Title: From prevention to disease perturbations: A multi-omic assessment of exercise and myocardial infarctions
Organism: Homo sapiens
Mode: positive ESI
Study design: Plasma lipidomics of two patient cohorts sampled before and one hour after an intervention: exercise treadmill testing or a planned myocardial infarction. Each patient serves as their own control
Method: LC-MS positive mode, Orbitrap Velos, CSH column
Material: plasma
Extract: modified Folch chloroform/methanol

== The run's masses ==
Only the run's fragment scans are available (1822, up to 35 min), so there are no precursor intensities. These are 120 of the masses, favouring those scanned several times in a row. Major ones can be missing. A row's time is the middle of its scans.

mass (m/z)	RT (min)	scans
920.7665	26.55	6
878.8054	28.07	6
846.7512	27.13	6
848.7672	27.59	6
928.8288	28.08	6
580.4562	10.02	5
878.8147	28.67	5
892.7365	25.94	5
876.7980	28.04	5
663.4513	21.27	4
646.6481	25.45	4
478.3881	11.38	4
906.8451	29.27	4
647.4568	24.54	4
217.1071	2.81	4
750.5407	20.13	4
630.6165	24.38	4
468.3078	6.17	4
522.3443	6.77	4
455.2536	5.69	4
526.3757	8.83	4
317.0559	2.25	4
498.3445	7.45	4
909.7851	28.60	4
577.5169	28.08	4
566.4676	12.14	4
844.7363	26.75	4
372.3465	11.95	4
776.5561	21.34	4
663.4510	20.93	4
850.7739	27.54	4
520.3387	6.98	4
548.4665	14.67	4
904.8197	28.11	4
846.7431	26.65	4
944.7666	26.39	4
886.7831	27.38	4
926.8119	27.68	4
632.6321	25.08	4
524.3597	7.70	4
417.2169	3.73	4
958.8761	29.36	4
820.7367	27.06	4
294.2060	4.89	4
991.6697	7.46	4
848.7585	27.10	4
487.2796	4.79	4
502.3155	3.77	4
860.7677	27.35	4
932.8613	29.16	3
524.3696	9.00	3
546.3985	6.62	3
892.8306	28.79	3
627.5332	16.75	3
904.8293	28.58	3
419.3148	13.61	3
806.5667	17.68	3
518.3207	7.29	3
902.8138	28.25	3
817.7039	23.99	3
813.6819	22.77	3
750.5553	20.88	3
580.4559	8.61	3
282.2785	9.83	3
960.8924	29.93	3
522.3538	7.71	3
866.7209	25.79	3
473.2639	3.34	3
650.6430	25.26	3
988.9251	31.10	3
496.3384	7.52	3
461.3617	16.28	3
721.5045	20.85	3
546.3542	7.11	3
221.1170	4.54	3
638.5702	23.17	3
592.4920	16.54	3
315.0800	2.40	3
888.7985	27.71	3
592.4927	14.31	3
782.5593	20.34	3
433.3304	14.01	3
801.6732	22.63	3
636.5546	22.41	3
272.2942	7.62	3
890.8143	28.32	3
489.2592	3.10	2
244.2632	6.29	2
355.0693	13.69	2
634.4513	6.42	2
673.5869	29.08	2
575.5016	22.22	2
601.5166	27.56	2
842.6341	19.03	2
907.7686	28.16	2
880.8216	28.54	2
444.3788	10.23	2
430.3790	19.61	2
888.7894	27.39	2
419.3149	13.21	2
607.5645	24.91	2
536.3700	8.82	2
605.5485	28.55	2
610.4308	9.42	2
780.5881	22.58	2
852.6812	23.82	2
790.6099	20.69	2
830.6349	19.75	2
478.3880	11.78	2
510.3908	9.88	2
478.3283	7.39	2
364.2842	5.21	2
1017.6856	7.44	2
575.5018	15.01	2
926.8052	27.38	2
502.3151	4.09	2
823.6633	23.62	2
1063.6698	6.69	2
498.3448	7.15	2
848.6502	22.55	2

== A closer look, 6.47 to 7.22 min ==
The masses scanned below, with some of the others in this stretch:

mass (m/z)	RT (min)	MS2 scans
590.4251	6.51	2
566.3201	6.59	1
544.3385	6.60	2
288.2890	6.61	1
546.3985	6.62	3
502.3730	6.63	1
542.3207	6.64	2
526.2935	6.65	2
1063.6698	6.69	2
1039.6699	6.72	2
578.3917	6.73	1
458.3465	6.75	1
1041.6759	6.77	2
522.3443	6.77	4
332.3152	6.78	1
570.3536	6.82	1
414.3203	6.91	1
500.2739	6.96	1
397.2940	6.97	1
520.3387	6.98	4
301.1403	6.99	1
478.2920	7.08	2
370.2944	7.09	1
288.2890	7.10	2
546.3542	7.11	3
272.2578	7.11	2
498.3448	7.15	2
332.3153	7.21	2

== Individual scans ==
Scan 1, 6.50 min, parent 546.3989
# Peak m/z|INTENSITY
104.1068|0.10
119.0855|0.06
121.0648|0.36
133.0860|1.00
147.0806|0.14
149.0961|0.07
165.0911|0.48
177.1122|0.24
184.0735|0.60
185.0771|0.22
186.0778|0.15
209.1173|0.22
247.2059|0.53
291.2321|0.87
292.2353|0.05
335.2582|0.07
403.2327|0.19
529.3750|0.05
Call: Ranked ion formulas (unconfirmed): C29H56NO8+ 0.84. If C29H56NO8+: peaks explained: 529.3750 C29H53O8+, 403.2327 C20H35O8+, 291.2321 C19H31O2+, 247.2059 C17H27O+, 209.1173 C12H17O3+, 165.0911 C10H13O2+, 149.0961 C10H13O+, 147.0806 C10H11O+, 121.0648 C8H9O+, 119.0855 C9H11+.

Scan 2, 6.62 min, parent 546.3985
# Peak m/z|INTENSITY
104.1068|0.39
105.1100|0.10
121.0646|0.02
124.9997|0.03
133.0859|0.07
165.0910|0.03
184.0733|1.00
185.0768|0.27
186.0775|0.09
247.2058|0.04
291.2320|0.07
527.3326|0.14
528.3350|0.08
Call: By mass alone: 133.0859 C6H13O3+, 104.1068 C5H14NO+. Often a marker: 104.1068 (choline); isomers are possible.

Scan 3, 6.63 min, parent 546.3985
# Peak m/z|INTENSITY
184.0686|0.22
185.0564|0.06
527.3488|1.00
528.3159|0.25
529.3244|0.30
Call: The ion is C29H56NO8+. A better scan would help confirm this. Some main peaks are unassigned, so the spectrum may be mixed.

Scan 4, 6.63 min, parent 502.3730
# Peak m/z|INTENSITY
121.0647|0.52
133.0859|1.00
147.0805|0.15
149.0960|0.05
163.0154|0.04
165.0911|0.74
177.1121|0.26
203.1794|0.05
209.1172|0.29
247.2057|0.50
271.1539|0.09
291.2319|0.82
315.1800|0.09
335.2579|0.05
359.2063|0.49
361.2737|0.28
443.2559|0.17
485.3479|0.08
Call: Tentatively CCCCCCCCCc1ccc(OCCOCCOCCOCCOCCOCCO)cc1 or a related isomer (C27H48O7, [M+NH4]+). Class: Benzene and substituted derivatives.
Possible structures for C27H48O7 [M+NH4]+ (probability): CCCCCCCCCc1ccc(OCCOCCOCCOCCOCCOCCO)cc1 (0.37); CCCCCCC(C)(C)c1ccc(OCCOCCOCCOCCOCCOCCO)cc1 (0.29); CCC(C)CCC(CC)c1ccc(OCCOCCOCCOCCOCCOCCO)cc1 (0.04); something else (0.30)
Peaks: m/z 121.0647 C8H9O+; m/z 147.0805 C10H11O+; m/z 149.0960 C10H13O+; m/z 165.0911 C10H13O2+; m/z 203.1794 C15H23+; m/z 209.1172 C12H17O3+; m/z 247.2057 C17H27O+; m/z 271.1539 C14H23O5+; m/z 315.1800 C16H27O6+; m/z 359.2063 C18H31O7+; m/z 485.3479 C27H49O7+ loss of NH3

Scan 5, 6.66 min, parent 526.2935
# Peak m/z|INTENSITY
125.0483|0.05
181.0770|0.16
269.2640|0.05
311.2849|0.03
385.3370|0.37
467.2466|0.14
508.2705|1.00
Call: The ion is C27H45NO7P+. A better scan would help confirm this.

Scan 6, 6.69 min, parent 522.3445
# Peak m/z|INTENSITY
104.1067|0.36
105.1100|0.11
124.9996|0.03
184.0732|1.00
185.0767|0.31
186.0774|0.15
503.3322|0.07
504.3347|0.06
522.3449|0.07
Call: Likely the lipid LPC 18:2 (C26H50NO7P, [M+H]+). What was isolated is the M+2 isotope of that ion.

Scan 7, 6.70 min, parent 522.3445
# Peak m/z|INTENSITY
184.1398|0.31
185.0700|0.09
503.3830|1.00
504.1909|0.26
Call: The ion is C26H51NO7P+. What was isolated is the M+2 isotope of that ion.

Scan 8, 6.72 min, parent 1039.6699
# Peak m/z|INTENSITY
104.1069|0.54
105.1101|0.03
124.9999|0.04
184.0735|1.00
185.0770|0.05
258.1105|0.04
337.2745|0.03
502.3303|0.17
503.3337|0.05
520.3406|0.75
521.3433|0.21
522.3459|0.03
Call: Ion formula probably C52H101N2O14P2+. Class: Glycerophospholipids.
Peaks: m/z 104.1069 C5H14NO+; m/z 184.0735 C5H15NO4P+

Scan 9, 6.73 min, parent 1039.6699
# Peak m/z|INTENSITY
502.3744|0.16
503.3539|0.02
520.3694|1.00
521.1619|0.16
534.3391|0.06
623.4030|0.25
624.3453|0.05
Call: Ion formula probably C52H101N2O14P2+. A better scan would help confirm this. Some main peaks are unassigned, so the spectrum may be mixed.

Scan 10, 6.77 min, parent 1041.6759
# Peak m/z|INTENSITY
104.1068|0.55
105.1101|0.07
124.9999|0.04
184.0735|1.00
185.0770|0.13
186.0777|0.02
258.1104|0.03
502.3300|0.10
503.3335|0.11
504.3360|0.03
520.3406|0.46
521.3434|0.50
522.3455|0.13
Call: Ion formula probably C52H101N2O14P2+. What was isolated is the M+2 isotope of that ion.

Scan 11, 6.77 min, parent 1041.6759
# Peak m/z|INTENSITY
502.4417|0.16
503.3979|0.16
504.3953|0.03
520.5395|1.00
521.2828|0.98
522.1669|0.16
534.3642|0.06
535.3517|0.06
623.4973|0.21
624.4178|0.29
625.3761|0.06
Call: Ion formula probably C52H101N2O14P2+. What was isolated is the M+2 isotope of that ion.

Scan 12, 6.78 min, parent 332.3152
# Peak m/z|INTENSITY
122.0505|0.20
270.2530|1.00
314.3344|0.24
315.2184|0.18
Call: The ion is C19H42NO3+. A better scan would help confirm this.

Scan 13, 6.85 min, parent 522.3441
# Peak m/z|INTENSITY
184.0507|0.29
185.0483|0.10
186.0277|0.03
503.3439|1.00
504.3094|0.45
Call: Ion formula probably C26H51NO7P+. What was isolated is the M+2 isotope of that ion.

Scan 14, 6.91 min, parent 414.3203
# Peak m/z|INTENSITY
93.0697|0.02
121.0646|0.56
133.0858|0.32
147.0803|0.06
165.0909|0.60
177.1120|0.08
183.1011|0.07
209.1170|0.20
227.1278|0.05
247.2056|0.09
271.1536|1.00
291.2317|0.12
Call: C23H44NO5+; most likely C23H40O5 as [M+NH4]+. No structure assigned.
Peaks: m/z 121.0646 C8H9O+; m/z 147.0803 C10H11O+; m/z 165.0909 C10H13O2+; m/z 183.1011 C10H15O3+; m/z 209.1170 C12H17O3+; m/z 227.1278 C12H19O4+; m/z 271.1536 C14H23O5+

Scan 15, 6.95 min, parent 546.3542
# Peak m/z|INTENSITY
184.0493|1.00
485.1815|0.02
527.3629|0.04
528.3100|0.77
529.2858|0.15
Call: Ion formula probably C28H53NO7P+. Class: Glycerophospholipids. A better scan would help confirm this.

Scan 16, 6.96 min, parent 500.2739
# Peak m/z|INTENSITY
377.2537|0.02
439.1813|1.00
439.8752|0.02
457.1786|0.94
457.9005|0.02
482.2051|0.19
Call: The ion is C23H44NNaO7P+. A better scan would help confirm this. Some main peaks are unassigned, so the spectrum may be mixed.

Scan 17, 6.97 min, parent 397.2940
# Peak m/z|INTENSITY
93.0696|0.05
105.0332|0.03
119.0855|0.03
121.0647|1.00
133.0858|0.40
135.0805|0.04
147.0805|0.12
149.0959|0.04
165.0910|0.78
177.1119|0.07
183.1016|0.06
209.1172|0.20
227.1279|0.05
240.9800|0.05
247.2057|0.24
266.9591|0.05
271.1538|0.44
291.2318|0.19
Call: Elutes with scan 14, and the two masses fit one molecule, C23H40O5, as [M+NH4]+ there and [M+H]+ here. Tentatively nonoxynol 4, CCCCCCCCCc1ccc(OCCOCCOCCOCCO)cc1 or a related isomer (C23H40O5, [M+H]+).
Possible structures for C23H40O5 [M+H]+ (probability): nonoxynol 4, CCCCCCCCCc1ccc(OCCOCCOCCOCCO)cc1 (0.08); CCCCCCC(C)(C)c1ccc(OCCOCCOCCOCCO)cc1 (0.06); something else (0.86)
Peaks: m/z 93.0696 C7H9+; m/z 121.0647 C8H9O+; m/z 147.0805 C10H11O+; m/z 165.0910 C10H13O2+; m/z 183.1016 C10H15O3+; m/z 209.1172 C12H17O3+; m/z 227.1279 C12H19O4+; m/z 247.2057 C17H27O+; m/z 271.1538 C14H23O5+; m/z 291.2318 C19H31O2+

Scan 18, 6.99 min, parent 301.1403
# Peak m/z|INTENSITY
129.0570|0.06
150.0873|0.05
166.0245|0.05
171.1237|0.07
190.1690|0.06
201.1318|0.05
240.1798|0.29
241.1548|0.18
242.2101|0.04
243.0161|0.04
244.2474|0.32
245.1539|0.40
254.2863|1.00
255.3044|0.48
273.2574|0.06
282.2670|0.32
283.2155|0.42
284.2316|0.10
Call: By mass alone: 171.1237 C7H15N4O+.

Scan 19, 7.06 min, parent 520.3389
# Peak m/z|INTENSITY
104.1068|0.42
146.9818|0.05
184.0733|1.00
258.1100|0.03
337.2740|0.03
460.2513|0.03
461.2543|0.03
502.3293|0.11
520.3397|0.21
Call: C26H51NO7P+; most likely C26H50NO7P as [M+H]+. No structure assigned. Class: Glycerophospholipids.
Peaks: m/z 104.1068 C5H14NO+; m/z 184.0733 C5H15NO4P+; m/z 502.3293 C26H49NO6P+ loss of H2O; m/z 520.3397 C26H51NO7P+ (precursor)

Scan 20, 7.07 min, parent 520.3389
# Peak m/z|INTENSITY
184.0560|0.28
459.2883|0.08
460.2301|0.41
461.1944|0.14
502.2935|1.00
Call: The ion is C26H51NO7P+. A better scan would help confirm this. Some main peaks are unassigned, so the spectrum may be mixed.

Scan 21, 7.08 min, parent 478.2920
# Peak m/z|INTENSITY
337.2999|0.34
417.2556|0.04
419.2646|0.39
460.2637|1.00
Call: Ion formula probably C23H45NO7P+. Some main peaks are unassigned, so the spectrum may be mixed.

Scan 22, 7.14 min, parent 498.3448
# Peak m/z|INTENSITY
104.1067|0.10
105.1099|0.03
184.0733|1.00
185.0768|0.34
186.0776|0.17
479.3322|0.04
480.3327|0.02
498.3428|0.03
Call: Ion formula probably C24H51NO7P+. What was isolated is the M+2 isotope of that ion.

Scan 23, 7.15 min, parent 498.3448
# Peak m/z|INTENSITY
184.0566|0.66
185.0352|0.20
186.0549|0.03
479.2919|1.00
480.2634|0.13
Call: Ion formula probably C24H51NO7P+. What was isolated is the M+2 isotope of that ion.

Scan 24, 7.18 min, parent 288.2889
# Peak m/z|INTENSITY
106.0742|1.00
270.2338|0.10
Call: Ion formula probably C17H38NO2+.

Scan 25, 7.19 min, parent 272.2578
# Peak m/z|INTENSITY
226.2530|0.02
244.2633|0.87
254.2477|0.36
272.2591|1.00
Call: C16H34NO2+; most likely C16H33NO2 as [M+H]+. No structure assigned.
Peaks: m/z 244.2633 C15H34NO+ loss of CO; m/z 254.2477 C16H32NO+ loss of H2O; m/z 272.2591 C16H34NO2+ (precursor)

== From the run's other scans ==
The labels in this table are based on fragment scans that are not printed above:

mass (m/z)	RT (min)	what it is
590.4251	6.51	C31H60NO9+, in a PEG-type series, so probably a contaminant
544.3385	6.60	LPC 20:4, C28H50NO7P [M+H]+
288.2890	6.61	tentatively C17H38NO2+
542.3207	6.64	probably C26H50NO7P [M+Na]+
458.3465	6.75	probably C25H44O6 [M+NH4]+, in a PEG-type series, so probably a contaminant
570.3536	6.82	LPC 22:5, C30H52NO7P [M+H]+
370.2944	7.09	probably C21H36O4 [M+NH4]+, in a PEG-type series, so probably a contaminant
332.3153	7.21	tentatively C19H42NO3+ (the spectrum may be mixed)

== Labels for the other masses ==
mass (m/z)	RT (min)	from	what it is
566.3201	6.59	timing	probably [M+Na]+ of the molecule that gives 544.3385 (LPC 20:4)
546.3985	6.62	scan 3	probably C29H56NO8+ (the spectrum may be mixed), in a PEG-type series, so probably a contaminant
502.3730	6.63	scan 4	tentatively CCCCCCCCCc1ccc(OCCOCCOCCOCCOCCOCCO)cc1 or an isomer, C27H48O7 [M+NH4]+, usually a lab contaminant
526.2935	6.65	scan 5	probably C27H45NO7P+
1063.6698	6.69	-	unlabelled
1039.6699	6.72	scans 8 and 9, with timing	probably [2M+H]+ of the molecule that gives 542.3207 (C26H50NO7P)
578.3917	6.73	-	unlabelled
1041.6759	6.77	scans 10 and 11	perhaps an isotope peak of C52H101N2O14P2+
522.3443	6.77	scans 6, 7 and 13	perhaps an isotope peak of C26H51NO7P+
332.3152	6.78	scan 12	probably C19H42NO3+
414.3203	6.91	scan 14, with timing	probably [M+NH4]+ of the molecule that gives 397.2940 (tentatively nonoxynol 4 or an isomer), usually a lab contaminant
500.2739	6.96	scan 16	probably C23H44NNaO7P+ (the spectrum may be mixed)
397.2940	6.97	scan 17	tentatively nonoxynol 4 or an isomer, C23H40O5 [M+H]+, usually a lab contaminant
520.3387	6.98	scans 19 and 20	probably C26H50NO7P [M+H]+
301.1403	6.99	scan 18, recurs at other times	unlabelled (perhaps background, or a peak's tail)
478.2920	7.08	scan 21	tentatively C23H45NO7P+ (the spectrum may be mixed)
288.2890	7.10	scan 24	tentatively C17H38NO2+
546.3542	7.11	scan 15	tentatively C28H53NO7P+
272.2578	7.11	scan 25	probably C16H33NO2 [M+H]+
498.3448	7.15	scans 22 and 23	perhaps an isotope peak of C24H51NO7P+

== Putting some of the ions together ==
- At 6.60 min, 2 masses probably come from one molecule, LPC 20:4 (C28H50NO7P): 544.3385 [M+H]+ and 566.3201 [M+Na]+.
- At 6.64 min, 2 masses probably come from one molecule, C26H50NO7P: 542.3207 [M+Na]+ and 1039.6699 [2M+H]+.
- At 6.97 min, 2 masses probably come from one molecule, tentatively nonoxynol 4 or an isomer (C23H40O5), usually a lab contaminant: 397.2940 [M+H]+ and 414.3203 [M+NH4]+.